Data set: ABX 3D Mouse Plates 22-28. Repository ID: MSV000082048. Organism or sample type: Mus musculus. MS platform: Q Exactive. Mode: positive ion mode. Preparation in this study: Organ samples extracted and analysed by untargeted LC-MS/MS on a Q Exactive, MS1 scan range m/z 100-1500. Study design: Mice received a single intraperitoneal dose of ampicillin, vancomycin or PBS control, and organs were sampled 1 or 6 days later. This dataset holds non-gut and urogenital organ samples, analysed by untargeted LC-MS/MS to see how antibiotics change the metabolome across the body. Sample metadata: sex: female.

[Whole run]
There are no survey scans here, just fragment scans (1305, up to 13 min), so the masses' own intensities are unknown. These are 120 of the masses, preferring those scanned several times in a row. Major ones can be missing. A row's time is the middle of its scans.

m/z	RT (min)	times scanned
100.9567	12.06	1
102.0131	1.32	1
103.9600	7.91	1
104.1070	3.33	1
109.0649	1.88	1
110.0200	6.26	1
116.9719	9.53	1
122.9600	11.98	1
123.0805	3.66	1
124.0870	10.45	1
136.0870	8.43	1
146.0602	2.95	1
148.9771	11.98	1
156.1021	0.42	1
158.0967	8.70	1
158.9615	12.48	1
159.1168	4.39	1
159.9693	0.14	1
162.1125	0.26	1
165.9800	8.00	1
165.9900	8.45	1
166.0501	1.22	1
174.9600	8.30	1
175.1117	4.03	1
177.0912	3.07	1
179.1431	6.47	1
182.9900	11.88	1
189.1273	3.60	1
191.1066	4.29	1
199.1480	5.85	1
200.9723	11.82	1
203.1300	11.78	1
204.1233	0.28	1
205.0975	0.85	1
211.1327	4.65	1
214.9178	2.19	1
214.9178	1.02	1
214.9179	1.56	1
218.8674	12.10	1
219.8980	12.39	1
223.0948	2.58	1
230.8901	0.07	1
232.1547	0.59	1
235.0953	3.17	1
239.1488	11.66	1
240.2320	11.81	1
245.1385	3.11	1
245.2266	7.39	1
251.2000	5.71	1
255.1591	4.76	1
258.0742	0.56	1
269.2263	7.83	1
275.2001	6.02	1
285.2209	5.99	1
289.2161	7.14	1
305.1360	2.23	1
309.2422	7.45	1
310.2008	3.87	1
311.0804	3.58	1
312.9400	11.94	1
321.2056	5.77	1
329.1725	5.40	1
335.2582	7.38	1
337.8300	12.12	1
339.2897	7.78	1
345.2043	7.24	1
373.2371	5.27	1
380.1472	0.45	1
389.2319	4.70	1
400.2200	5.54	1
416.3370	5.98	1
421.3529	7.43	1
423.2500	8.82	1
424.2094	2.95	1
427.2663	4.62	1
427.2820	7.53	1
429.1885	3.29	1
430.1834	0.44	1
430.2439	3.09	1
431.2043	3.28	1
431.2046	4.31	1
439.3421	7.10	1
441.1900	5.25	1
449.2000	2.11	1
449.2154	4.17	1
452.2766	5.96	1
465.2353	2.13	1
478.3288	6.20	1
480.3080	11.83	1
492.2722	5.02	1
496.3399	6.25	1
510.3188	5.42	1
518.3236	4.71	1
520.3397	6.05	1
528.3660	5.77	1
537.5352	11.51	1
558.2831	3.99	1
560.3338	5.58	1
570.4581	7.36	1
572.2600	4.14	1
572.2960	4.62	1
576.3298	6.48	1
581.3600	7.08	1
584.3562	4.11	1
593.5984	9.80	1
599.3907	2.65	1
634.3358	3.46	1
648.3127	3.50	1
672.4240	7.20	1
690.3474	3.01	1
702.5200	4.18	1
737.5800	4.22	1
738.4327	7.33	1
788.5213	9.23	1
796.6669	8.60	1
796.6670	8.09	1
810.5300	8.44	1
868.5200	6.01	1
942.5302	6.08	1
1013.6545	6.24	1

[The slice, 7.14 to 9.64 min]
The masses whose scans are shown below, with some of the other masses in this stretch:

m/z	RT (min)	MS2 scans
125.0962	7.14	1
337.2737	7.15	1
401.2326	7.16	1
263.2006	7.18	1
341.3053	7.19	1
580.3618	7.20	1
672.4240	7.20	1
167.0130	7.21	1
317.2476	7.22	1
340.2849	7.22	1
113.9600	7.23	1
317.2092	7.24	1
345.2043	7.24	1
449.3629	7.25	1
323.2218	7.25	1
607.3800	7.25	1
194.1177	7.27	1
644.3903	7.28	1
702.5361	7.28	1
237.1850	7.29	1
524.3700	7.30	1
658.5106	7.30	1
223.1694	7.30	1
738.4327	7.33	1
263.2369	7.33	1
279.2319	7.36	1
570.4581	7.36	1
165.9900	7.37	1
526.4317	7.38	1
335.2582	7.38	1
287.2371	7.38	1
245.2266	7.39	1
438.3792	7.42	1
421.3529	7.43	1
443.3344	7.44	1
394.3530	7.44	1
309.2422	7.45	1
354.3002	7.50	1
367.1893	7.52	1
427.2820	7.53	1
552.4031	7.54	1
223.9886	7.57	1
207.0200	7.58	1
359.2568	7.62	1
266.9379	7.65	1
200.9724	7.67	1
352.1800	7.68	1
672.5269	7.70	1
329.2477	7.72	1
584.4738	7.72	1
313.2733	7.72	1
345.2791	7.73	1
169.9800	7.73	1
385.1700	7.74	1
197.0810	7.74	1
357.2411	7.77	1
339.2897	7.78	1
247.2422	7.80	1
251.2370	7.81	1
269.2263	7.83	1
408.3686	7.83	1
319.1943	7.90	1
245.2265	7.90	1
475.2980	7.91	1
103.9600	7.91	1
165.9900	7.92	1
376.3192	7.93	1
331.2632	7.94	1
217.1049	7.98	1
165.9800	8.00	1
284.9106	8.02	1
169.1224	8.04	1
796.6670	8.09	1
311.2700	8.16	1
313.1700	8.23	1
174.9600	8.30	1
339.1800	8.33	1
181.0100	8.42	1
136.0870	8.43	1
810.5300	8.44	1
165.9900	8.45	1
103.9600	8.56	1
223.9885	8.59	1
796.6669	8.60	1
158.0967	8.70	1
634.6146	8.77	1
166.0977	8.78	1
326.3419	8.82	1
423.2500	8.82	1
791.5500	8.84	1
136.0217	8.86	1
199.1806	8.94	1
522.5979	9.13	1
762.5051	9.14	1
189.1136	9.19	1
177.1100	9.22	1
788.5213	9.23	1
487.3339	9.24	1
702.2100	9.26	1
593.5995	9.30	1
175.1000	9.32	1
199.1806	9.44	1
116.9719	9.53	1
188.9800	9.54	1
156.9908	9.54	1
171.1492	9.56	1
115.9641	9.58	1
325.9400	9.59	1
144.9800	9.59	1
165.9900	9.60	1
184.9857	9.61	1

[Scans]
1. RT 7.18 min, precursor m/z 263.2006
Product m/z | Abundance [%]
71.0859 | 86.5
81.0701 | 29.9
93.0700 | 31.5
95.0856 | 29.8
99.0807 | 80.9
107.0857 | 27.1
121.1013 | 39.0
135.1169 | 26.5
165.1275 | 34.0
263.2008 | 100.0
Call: The ion is C17H27O2+. (p = 1.00).
Peak formulas, by exact mass: 71.0859 C5H11+ (C12H16O2 lost); 81.0701 C6H9+ (C11H18O2 lost); 93.0700 C7H9+ (C10H18O2 lost); 95.0856 C7H11+ (C10H16O2 lost); 99.0807 C6H11O+ (C11H16O lost); 107.0857 C8H11+ (C9H16O2 lost); 121.1013 C9H13+ (C8H14O2 lost); 135.1169 C10H15+ (C7H12O2 lost); 165.1275 C11H17O+ (C6H10O lost); 263.2008 C17H27O2+ precursor

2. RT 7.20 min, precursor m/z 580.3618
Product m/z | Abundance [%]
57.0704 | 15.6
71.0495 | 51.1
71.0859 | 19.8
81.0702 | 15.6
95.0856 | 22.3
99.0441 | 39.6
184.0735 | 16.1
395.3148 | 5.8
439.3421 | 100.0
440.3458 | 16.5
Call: The ion is C28H55NO9P+. (p = 1.00). Likely class: Glycerophospholipids.
Peak formulas, by exact mass: 57.0704 C4H9+; 71.0495 C4H7O+; 71.0859 C5H11+; 81.0702 C6H9+; 95.0856 C7H11+; 99.0441 C5H7O2+; 184.0735 C5H15NO4P+; 395.3148 C24H43O4+ (C4H12NO5P lost); 439.3421 C26H47O5+ (C2H8NO4P lost)

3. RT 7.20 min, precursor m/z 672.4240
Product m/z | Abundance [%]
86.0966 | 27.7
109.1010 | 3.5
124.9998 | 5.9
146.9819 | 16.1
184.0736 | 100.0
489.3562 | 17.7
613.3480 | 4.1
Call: Tentative composition C33H64NNaO9P+. (p = 0.63).
Peak formulas, by exact mass: 86.0966 C5H12N+; 146.9819 C2H5NaO4P+; 613.3480 C30H55NaO9P+ (C3H9N lost)

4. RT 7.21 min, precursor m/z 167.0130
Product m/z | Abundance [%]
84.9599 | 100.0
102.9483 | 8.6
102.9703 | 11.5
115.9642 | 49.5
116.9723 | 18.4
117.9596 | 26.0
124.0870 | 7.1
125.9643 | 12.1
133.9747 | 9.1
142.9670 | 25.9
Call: Likely inorganic or metal-containing ion. (p = 0.80)

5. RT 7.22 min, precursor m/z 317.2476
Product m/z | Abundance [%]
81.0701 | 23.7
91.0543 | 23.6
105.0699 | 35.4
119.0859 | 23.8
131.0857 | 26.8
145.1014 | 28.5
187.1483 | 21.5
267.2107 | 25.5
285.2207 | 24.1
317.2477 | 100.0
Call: The ion is C21H33O2+. (p = 1.00).
Peak formulas, by exact mass: 81.0701 C6H9+; 91.0543 C7H7+; 105.0699 C8H9+; 119.0859 C9H11+ (C12H22O2 lost); 131.0857 C10H11+ (C11H22O2 lost); 145.1014 C11H13+ (C10H20O2 lost); 187.1483 C14H19+ (C7H14O2 lost); 267.2107 C20H27+; 285.2207 C20H29O+ (CH4O lost); 317.2477 C21H33O2+ precursor

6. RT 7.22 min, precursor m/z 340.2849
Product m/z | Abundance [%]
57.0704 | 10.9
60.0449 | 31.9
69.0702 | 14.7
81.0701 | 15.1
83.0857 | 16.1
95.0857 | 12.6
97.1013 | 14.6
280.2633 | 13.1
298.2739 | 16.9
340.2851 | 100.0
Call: The ion is C20H38NO3+. (p = 1.00).
Peak formulas, by exact mass: 57.0704 C4H9+; 60.0449 C2H6NO+; 69.0702 C5H9+; 81.0701 C6H9+; 83.0857 C6H11+; 95.0857 C7H11+; 97.1013 C7H13+; 280.2633 C18H34NO+ (C2H4O2 lost); 298.2739 C18H36NO2+ (C2H2O lost); 340.2851 C20H38NO3+ precursor

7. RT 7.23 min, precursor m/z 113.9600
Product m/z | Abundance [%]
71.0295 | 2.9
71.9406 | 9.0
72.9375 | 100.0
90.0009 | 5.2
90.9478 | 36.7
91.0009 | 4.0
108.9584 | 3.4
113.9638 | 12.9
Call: Likely inorganic or metal-containing ion. (p = 0.80)

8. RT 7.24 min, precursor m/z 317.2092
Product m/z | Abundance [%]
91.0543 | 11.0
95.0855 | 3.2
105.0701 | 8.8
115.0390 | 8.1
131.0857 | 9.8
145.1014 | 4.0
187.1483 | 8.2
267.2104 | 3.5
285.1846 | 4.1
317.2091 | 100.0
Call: Tentative composition C18H30NaO3+. A better scan would help confirm this. (p = 0.74).
Chance of each structure for C18H30O3 [M+Na]+: NP-40, CC(C)(C)CC(C)(C)c1ccc(OCCOCCO)cc1 (0.26); juvenile hormone I, CCC(=CCCC(C)=CC(=O)OC)CCC1OC1(C)CC (0.05); not listed (0.69)
Peak formulas, by exact mass: 91.0543 C7H7+; 95.0855 C7H11+; 105.0701 C8H9+; 115.0390 C5H7O3+; 131.0857 C10H11+; 145.1014 C11H13+; 187.1483 C14H19+; 317.2091 C18H30NaO3+ precursor

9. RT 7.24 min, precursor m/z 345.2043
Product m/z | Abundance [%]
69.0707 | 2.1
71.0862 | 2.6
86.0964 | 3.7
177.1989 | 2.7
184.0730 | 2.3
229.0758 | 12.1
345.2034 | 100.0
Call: Fragments with one fitting formula: 86.0964 C5H12N+, 71.0862 C5H11+.

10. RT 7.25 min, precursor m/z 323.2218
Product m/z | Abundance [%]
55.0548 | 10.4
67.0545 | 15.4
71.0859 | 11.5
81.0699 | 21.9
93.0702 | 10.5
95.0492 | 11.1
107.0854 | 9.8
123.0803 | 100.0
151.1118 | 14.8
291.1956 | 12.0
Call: The ion is C19H31O4+. (p = 0.97).
Peak formulas, by exact mass: 55.0548 C4H7+; 67.0545 C5H7+; 71.0859 C5H11+; 81.0699 C6H9+; 93.0702 C7H9+; 95.0492 C6H7O+; 107.0854 C8H11+; 123.0803 C8H11O+; 151.1118 C10H15O+ (C9H16O3 lost); 291.1956 C18H27O3+ (CH4O lost)

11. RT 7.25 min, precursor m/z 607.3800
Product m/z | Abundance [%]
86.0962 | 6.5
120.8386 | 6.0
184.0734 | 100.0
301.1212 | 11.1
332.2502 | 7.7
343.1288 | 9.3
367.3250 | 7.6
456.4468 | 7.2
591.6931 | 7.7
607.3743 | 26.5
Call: Tentative composition C30H57NO9P+.

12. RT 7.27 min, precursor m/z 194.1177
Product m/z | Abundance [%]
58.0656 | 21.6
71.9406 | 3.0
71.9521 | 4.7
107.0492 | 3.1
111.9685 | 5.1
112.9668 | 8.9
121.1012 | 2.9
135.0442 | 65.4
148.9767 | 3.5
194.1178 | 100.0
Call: [M]+ of C11H16NO2; best candidate, uncertain: (4-carboxyphenyl)methyl-trimethylazanium, C[N+](C)(C)Cc1ccc(C(=O)O)cc1. (p = 0.52).
Chance of each structure for C11H16NO2 [M]+: (4-carboxyphenyl)methyl-trimethylazanium, C[N+](C)(C)Cc1ccc(C(=O)O)cc1 (0.52); not listed (0.48)
Peak formulas, by exact mass: 58.0656 C3H8N+ (C8H8O2 lost); 107.0492 C7H7O+ (C4H9NO lost); 121.1012 C9H13+ (C2H3NO2 lost); 135.0442 C8H7O2+ (C3H9N lost); 194.1178 C11H16NO2+ precursor

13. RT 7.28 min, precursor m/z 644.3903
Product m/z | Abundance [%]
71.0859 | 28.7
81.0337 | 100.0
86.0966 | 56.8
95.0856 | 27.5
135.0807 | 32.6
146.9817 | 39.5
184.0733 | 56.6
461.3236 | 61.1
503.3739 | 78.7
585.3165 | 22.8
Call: Tentative composition C33H59NO9P+. A better scan would help confirm this. (p = 0.74).
Peak formulas, by exact mass: 71.0859 C5H11+; 81.0337 C5H5O+; 86.0966 C5H12N+; 95.0856 C7H11+; 135.0807 C9H11O+; 184.0733 C5H15NO4P+; 503.3739 C31H51O5+ (C2H8NO4P lost)

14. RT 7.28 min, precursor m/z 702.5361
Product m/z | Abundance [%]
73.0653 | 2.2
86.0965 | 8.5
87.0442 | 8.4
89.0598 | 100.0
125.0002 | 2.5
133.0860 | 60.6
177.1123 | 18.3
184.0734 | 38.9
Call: Fragments with one fitting formula: 133.0860 C6H13O3+, 89.0598 C4H9O2+, 87.0442 C4H7O2+, 86.0965 C5H12N+. Commonly read as 133.0860 (polyethylene glycol unit), 89.0598 (polyethylene glycol unit), though other structures fit.

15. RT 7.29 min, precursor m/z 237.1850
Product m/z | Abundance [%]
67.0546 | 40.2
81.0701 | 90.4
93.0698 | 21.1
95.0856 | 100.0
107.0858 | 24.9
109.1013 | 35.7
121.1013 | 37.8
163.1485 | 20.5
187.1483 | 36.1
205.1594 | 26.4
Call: The ion is C15H25O2+. (p = 1.00).
Peak formulas, by exact mass: 67.0546 C5H7+ (C10H18O2 lost); 81.0701 C6H9+ (C9H16O2 lost); 93.0698 C7H9+ (C8H16O2 lost); 95.0856 C7H11+ (C8H14O2 lost); 107.0858 C8H11+ (C7H14O2 lost); 109.1013 C8H13+ (C7H12O2 lost); 121.1013 C9H13+ (C6H12O2 lost); 163.1485 C12H19+ (C3H6O2 lost); 187.1483 C14H19+; 205.1594 C14H21O+ (CH4O lost)

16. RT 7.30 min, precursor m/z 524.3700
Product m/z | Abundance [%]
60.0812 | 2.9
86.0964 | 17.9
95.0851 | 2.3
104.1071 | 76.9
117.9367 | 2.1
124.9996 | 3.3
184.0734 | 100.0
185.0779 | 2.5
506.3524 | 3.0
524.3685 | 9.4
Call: LPC 18:0, C26H54NO7P, [M+H]+; lysophosphatidylcholine by its class-specific fragments.
Peak formulas, by exact mass: 86.0964 C5H12N+; 104.1071 C5H14NO+; 184.0734 C5H15NO4P+; 524.3685 C26H55NO7P+ precursor

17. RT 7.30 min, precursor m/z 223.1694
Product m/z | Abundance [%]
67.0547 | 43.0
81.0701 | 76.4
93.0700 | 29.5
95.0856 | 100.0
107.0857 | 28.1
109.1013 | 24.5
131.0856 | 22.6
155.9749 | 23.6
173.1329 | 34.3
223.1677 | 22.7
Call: The ion is C14H23O2+. (p = 1.00).
Peak formulas, by exact mass: 67.0547 C5H7+ (C9H16O2 lost); 81.0701 C6H9+ (C8H14O2 lost); 93.0700 C7H9+ (C7H14O2 lost); 95.0856 C7H11+ (C7H12O2 lost); 107.0857 C8H11+ (C6H12O2 lost); 109.1013 C8H13+ (C6H10O2 lost); 173.1329 C13H17+; 223.1677 C14H23O2+ precursor

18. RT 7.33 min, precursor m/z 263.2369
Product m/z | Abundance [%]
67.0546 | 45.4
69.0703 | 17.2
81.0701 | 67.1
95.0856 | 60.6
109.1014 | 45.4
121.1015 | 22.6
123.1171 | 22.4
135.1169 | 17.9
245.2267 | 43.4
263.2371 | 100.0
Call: The ion is C18H31O+. (p = 1.00). Likely class: Fatty Acyls.
Peak formulas, by exact mass: 67.0546 C5H7+ (C13H24O lost); 69.0703 C5H9+ (C13H22O lost); 81.0701 C6H9+ (C12H22O lost); 95.0856 C7H11+ (C11H20O lost); 109.1014 C8H13+ (C10H18O lost); 121.1015 C9H13+ (C9H18O lost); 123.1171 C9H15+ (C9H16O lost); 135.1169 C10H15+ (C8H16O lost); 245.2267 C18H29+ (H2O lost); 263.2371 C18H31O+ precursor

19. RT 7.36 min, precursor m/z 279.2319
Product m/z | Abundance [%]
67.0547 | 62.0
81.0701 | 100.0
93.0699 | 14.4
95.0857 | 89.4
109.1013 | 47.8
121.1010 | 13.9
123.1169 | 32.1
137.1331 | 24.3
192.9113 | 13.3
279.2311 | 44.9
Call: The ion is C18H31O2+. (p = 1.00). Likely class: Fatty Acyls.
Peak formulas, by exact mass: 67.0547 C5H7+; 81.0701 C6H9+ (C12H22O2 lost); 93.0699 C7H9+ (C11H22O2 lost); 95.0857 C7H11+ (C11H20O2 lost); 109.1013 C8H13+ (C10H18O2 lost); 121.1010 C9H13+ (C9H18O2 lost); 123.1169 C9H15+ (C9H16O2 lost); 137.1331 C10H17+ (C8H14O2 lost); 279.2311 C18H31O2+ precursor

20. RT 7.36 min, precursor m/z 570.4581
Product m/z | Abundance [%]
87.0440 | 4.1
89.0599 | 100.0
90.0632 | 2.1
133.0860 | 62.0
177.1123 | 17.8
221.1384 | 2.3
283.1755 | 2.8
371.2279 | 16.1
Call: C29H64NO9+; most likely C29H60O9 as [M+NH4]+. No structure assigned. (p = 0.96). Likely class: Organooxygen compounds.
Chance of each structure for C29H60O9 [M+NH4]+: CCCCCCCCCCCC(C)OCCOCCOCCOCCOCCOCCOCCOCCO (0.26); CCCCCCCCCCCCCOCCOCCOCCOCCOCCOCCOCCOCCO (0.14); CCCCCCCCCCC(CC)OCCOCCOCCOCCOCCOCCOCCOCCO (in silico) (0.04); CCCCCCC(CCCCCC)OCCOCCOCCOCCOCCOCCOCCOCCO (in silico) (0.03); not listed (0.53)
Peak formulas, by exact mass: 87.0440 C4H7O2+; 89.0599 C4H9O2+; 133.0860 C6H13O3+; 177.1123 C8H17O4+; 371.2279 C16H35O9+ (C13H29N lost)

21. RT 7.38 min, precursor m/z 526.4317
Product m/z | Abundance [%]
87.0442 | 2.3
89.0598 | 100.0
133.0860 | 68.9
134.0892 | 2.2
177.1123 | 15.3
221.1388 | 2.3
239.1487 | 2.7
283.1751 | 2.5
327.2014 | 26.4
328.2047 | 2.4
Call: C27H60NO8+; most likely C27H56O8 as [M+NH4]+. No structure assigned. (p = 0.99). Likely class: Organooxygen compounds.
Chance of each structure for C27H56O8 [M+NH4]+: CCCCCCCCCCCCCOCCOCCOCCOCCOCCOCCOCCO (0.19); CCCCCCCCCCCC(C)OCCOCCOCCOCCOCCOCCOCCO (in silico) (0.10); not listed (0.71)
Peak formulas, by exact mass: 327.2014 C14H31O8+ (C13H29N lost)

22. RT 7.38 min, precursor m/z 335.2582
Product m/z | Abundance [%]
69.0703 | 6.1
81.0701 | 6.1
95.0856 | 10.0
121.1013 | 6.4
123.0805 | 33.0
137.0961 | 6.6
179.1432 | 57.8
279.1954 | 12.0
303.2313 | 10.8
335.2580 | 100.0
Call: The ion is C21H35O3+. (p = 0.99).
Chance of each structure for C21H34O3 [M+H]+: methyl 9-(3,4-dimethyl-5-pentylfuran-2-yl)non-8-enoate, CCCCCc1oc(C=CCCCCCCC(=O)OC)c(C)c1C (0.36); not listed (0.64)
Peak formulas, by exact mass: 69.0703 C5H9+; 81.0701 C6H9+; 95.0856 C7H11+; 121.1013 C9H13+; 123.0805 C8H11O+; 137.0961 C9H13O+ (C12H22O2 lost); 179.1432 C12H19O+ (C9H16O2 lost); 279.1954 C17H27O3+ (C4H8 lost); 303.2313 C20H31O2+ (CH4O lost); 335.2580 C21H35O3+ precursor

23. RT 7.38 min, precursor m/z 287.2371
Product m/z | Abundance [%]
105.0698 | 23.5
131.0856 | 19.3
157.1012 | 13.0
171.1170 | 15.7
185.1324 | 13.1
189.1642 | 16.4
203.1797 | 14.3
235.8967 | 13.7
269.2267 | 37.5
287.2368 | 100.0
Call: The ion is C20H31O+. (p = 1.00). Likely class: Fatty Acyls.
Peak formulas, by exact mass: 105.0698 C8H9+ (C12H22O lost); 131.0856 C10H11+ (C10H20O lost); 157.1012 C12H13+ (C8H18O lost); 171.1170 C13H15+ (C7H16O lost); 185.1324 C14H17+ (C6H14O lost); 189.1642 C14H21+ (C6H10O lost); 203.1797 C15H23+ (C5H8O lost); 269.2267 C20H29+ (H2O lost); 287.2368 C20H31O+ precursor

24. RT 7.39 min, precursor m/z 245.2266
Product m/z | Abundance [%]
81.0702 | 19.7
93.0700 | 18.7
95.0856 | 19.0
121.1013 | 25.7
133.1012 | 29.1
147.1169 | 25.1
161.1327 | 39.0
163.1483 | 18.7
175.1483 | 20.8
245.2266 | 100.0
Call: The ion is C18H29+. (p = 1.00).
Peak formulas, by exact mass: 81.0702 C6H9+ (C12H20 lost); 93.0700 C7H9+ (C11H20 lost); 95.0856 C7H11+ (C11H18 lost); 121.1013 C9H13+ (C9H16 lost); 133.1012 C10H13+ (C8H16 lost); 147.1169 C11H15+ (C7H14 lost); 161.1327 C12H17+ (C6H12 lost); 163.1483 C12H19+ (C6H10 lost); 175.1483 C13H19+ (C5H10 lost); 245.2266 C18H29+ precursor

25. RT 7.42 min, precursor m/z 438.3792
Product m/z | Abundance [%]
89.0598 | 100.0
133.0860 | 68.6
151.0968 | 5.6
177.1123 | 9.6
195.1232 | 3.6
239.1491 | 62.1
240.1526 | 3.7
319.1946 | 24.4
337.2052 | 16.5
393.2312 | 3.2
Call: C23H52NO6+; most likely C23H48O6 as [M+NH4]+. No structure assigned. (p = 0.97). Likely class: Organooxygen compounds.
Chance of each structure for C23H48O6 [M+NH4]+: 2-[2-[2-[2-(2-tridecoxyethoxy)ethoxy]ethoxy]ethoxy]ethanol, CCCCCCCCCCCCCOCCOCCOCCOCCOCCO (0.14); CCCCCCCCCCCC(C)OCCOCCOCCOCCOCCO (in silico) (0.09); CCCCCCCC(CCCCC)OCCOCCOCCOCCOCCO (0.03); not listed (0.74)
Peak formulas, by exact mass: 151.0968 C6H15O4+; 239.1491 C10H23O6+ (C13H29N lost)

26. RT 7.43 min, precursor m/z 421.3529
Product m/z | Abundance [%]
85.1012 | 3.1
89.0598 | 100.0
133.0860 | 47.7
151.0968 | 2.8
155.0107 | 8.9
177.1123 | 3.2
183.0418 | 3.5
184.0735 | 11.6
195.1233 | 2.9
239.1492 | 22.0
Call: Comes out with scan 25, and the two masses fit one molecule, C23H48O6, as [M+NH4]+ there and [M+H]+ here. That would make the ion C23H49O6+.
Chance of each structure for C23H48O6 [M+H]+: 2-[2-[2-[2-(2-tridecoxyethoxy)ethoxy]ethoxy]ethoxy]ethanol, CCCCCCCCCCCCCOCCOCCOCCOCCOCCO (0.12); CCCCCCCCCCCC(C)OCCOCCOCCOCCOCCO (in silico) (0.03); not listed (0.85)
Peak formulas, by exact mass: 239.1492 C10H23O6+ (C13H26 lost)

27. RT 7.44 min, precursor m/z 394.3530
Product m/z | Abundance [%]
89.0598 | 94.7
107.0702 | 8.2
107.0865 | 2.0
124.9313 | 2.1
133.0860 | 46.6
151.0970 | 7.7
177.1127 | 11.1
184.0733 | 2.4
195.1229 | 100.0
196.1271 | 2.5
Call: C21H48NO5+; most likely C21H44O5 as [M+NH4]+. No structure assigned. (p = 0.98). Likely class: Organooxygen compounds.
Chance of each structure for C21H44O5 [M+NH4]+: 2-[2-[2-(2-tridecoxyethoxy)ethoxy]ethoxy]ethanol, CCCCCCCCCCCCCOCCOCCOCCOCCO (0.13); 2-[2-[2-(2-tridecan-7-yloxyethoxy)ethoxy]ethoxy]ethanol, CCCCCCC(CCCCCC)OCCOCCOCCOCCO (0.06); CCCCCCCCCCCC(C)OCCOCCOCCOCCO (in silico) (0.04); not listed (0.77)
Peak formulas, by exact mass: 107.0702 C4H11O3+; 151.0970 C6H15O4+; 195.1229 C8H19O5+ (C13H29N lost)

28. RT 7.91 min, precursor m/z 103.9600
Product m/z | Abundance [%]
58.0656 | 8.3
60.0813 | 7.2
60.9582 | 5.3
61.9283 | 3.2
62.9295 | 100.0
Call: Likely inorganic or metal-containing ion. (p = 0.80)

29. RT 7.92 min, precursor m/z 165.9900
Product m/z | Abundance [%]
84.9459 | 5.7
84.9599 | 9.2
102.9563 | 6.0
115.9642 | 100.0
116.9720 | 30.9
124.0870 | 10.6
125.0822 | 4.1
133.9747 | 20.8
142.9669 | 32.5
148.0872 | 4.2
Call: Likely inorganic or metal-containing ion. (p = 0.80)

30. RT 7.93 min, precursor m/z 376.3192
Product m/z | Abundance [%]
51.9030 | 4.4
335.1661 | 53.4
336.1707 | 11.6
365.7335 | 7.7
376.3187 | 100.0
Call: The ion is C22H43NNaO2+. This ion alone may not settle the call.

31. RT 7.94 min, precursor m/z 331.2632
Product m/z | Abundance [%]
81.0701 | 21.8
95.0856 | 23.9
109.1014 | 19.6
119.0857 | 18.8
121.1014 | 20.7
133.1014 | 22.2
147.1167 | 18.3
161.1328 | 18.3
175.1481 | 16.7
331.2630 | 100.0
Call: A weak lead: FA 22:4;O, C22H36O3, [M+H-H2O]+. (p = 0.84).
Peak formulas, by exact mass: 81.0701 C6H9+; 95.0856 C7H11+; 109.1014 C8H13+; 119.0857 C9H11+; 121.1014 C9H13+; 133.1014 C10H13+ (C12H22O2 lost); 147.1167 C11H15+ (C11H20O2 lost); 161.1328 C12H17+ (C10H18O2 lost); 175.1481 C13H19+ (C9H16O2 lost); 331.2630 C22H35O2+ precursor

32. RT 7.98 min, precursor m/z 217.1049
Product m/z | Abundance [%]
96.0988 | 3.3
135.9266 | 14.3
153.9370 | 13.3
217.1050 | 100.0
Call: Likely inorganic or metal-containing ion. A better scan would help confirm this. (p = 0.78)

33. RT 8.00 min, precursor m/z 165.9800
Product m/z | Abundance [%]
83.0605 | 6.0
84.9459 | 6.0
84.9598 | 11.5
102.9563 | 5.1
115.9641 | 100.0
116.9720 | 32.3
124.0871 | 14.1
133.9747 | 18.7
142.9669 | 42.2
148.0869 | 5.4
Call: Likely inorganic or metal-containing ion. (p = 0.80)

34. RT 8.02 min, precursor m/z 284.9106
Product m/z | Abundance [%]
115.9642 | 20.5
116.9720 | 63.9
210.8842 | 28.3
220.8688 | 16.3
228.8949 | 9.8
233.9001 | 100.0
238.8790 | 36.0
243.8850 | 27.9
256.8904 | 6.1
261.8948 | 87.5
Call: Likely inorganic or metal-containing ion. (p = 0.80)

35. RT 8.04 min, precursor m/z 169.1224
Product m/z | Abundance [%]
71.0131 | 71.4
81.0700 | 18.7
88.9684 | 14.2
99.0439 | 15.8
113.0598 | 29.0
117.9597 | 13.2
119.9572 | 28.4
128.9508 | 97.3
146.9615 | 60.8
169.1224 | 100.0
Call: C10H17O2+; most likely C10H16O2 as [M+H]+. No structure assigned. Some main peaks are unassigned, so the spectrum may be mixed.

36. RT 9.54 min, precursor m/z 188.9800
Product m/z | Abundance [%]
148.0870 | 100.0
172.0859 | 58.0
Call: Likely siloxane background ion. A better scan would help confirm this. (p = 0.92)

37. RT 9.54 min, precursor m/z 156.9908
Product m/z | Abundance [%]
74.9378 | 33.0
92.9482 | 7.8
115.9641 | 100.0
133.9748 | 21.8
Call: Likely inorganic or metal-containing ion. (p = 0.80)

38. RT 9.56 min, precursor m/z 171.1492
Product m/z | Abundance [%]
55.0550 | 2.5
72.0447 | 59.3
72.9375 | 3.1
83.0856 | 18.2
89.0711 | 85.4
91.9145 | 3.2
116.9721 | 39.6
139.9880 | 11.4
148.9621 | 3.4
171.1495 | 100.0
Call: [M+H]+ of C9H18N2O; best candidate, uncertain: 3-Cyclohexyl-1,1-dimethylurea, CN(C)C(=O)NC1CCCCC1. (p = 0.57).
Chance of each structure for C9H18N2O [M+H]+: 3-Cyclohexyl-1,1-dimethylurea, CN(C)C(=O)NC1CCCCC1 (0.57); not listed (0.43)
Peak formulas, by exact mass: 72.0447 C3H6NO+ (C6H13N lost); 83.0856 C6H11+ (C3H8N2O lost); 89.0711 C3H9N2O+ (C6H10 lost); 171.1495 C9H19N2O+ precursor

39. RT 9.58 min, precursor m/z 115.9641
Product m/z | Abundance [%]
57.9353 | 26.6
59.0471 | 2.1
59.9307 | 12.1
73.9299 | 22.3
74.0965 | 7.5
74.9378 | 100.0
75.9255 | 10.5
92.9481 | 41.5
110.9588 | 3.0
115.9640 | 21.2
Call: Likely inorganic or metal-containing ion. (p = 0.80)

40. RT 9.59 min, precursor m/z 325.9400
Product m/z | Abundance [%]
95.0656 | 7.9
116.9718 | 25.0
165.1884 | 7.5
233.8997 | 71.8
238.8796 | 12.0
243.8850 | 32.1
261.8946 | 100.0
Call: Likely inorganic or metal-containing ion. (p = 0.80)

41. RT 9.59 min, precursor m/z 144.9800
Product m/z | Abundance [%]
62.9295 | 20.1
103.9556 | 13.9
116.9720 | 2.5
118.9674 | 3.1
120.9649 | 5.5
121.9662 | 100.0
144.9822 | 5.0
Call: Likely inorganic or metal-containing ion. (p = 0.80)

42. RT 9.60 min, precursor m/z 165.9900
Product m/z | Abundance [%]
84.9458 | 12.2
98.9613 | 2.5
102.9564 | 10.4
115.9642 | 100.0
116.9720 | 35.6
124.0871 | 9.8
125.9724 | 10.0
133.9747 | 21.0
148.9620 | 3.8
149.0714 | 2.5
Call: Likely inorganic or metal-containing ion. (p = 0.80)

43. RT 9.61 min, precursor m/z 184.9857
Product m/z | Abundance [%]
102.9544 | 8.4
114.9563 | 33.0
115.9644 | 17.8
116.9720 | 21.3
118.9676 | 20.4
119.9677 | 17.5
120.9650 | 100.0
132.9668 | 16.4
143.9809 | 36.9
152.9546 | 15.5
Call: Likely inorganic or metal-containing ion. (p = 0.80)

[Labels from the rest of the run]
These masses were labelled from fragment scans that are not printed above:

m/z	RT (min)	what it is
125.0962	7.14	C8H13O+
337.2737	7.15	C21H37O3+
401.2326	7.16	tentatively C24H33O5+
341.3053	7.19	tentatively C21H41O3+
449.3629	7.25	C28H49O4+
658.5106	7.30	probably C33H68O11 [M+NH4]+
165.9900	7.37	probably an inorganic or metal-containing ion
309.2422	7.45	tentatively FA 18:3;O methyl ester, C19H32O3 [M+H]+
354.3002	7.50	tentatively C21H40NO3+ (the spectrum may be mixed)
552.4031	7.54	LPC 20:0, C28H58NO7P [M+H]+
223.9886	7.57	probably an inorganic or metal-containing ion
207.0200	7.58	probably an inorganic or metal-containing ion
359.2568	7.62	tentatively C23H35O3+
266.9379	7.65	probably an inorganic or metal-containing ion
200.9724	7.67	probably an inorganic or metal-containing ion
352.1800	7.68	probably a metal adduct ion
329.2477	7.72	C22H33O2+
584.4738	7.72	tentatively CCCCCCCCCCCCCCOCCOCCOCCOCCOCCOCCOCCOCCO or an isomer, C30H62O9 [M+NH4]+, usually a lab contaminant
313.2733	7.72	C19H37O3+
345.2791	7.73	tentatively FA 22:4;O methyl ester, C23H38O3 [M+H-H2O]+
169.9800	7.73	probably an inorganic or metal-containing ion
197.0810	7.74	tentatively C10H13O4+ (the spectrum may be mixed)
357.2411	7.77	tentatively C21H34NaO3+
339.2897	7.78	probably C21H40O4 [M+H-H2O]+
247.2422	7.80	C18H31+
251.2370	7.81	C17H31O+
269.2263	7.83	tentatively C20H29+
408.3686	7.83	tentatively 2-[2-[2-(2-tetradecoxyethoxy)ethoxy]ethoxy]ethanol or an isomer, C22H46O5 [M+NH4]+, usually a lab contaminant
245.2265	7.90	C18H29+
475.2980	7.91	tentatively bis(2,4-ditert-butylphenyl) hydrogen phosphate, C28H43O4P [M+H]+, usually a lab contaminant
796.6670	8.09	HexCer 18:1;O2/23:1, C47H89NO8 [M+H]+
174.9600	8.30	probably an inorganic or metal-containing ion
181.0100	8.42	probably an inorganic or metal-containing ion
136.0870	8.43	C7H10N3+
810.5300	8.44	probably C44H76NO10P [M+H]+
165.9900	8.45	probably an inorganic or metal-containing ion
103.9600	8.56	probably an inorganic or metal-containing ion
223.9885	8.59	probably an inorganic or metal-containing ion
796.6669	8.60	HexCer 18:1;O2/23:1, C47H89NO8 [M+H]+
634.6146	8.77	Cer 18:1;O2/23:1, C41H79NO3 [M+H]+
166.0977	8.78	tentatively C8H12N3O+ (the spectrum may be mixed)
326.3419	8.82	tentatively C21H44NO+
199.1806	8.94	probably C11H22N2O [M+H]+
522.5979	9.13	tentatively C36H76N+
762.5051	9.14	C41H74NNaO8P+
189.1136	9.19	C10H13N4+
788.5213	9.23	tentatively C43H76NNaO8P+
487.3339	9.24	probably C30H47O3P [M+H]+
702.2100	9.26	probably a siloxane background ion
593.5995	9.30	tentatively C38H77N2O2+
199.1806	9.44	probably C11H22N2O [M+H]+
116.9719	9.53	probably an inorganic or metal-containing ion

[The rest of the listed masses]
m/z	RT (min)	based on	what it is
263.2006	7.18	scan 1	C17H27O2+
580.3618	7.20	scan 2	C28H55NO9P+
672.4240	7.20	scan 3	tentatively C33H64NNaO9P+
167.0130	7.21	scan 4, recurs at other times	probably an inorganic or metal-containing ion (perhaps background, or a peak's tail)
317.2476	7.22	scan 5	C21H33O2+
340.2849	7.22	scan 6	C20H38NO3+
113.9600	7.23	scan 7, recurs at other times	probably an inorganic or metal-containing ion (perhaps background, or a peak's tail)
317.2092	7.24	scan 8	tentatively C18H30NaO3+
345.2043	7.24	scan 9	no label
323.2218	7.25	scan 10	C19H31O4+
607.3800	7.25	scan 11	perhaps an isotope peak of C30H57NO9P+
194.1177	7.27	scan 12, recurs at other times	tentatively (4-carboxyphenyl)methyl-trimethylazanium, C11H16NO2 [M]+, usually a lab contaminant (perhaps background, or a peak's tail)
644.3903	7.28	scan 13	tentatively C33H59NO9P+
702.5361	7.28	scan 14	no label
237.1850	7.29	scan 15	C15H25O2+
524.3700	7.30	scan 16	LPC 18:0, C26H54NO7P [M+H]+
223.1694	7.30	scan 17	C14H23O2+
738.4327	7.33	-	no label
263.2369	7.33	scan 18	C18H31O+
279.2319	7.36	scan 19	C18H31O2+
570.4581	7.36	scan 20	probably C29H60O9 [M+NH4]+, in a PEG-type series, so probably a contaminant
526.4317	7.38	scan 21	probably C27H56O8 [M+NH4]+, in a PEG-type series, so probably a contaminant
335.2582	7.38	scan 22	C21H35O3+
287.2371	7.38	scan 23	C20H31O+
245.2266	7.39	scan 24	C18H29+
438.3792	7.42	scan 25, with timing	probably [M+NH4]+ of the molecule that gives 421.3529 (C23H48O6)
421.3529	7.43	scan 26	probably C23H48O6 [M+H]+
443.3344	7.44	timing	probably [M+Na]+ of the molecule that gives 421.3529 (C23H48O6)
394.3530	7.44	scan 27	probably C21H44O5 [M+NH4]+, in a PEG-type series, so probably a contaminant
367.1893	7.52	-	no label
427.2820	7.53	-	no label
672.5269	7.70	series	likely a PEG-type polymer or detergent, in a series 44.026 Da apart in neutral mass
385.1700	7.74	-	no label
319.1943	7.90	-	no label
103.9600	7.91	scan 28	probably an inorganic or metal-containing ion
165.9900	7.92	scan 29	probably an inorganic or metal-containing ion
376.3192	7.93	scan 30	probably C22H43NNaO2+
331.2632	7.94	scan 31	tentatively FA 22:4;O, C22H36O3 [M+H-H2O]+
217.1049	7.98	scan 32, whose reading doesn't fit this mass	no label
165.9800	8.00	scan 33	probably an inorganic or metal-containing ion
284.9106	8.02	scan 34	probably an inorganic or metal-containing ion
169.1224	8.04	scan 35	probably C10H16O2 [M+H]+ (the spectrum may be mixed)
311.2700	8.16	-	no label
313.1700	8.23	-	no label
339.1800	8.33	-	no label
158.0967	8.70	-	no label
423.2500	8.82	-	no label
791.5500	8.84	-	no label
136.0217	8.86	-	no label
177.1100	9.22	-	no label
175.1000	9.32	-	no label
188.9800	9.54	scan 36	probably a siloxane background ion
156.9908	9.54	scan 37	probably an inorganic or metal-containing ion
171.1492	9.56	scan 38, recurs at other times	tentatively 3-Cyclohexyl-1,1-dimethylurea, C9H18N2O [M+H]+ (perhaps background, or a peak's tail)
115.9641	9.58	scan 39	probably an inorganic or metal-containing ion
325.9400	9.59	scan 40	probably an inorganic or metal-containing ion
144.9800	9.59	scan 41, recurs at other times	probably an inorganic or metal-containing ion (perhaps background, or a peak's tail)
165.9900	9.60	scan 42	probably an inorganic or metal-containing ion
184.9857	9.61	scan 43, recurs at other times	probably an inorganic or metal-containing ion (perhaps background, or a peak's tail)

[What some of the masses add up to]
- At 7.43 min, 3 masses probably come from one molecule, C23H48O6: 421.3529 [M+H]+, 443.3344 [M+Na]+ and 438.3792 [M+NH4]+.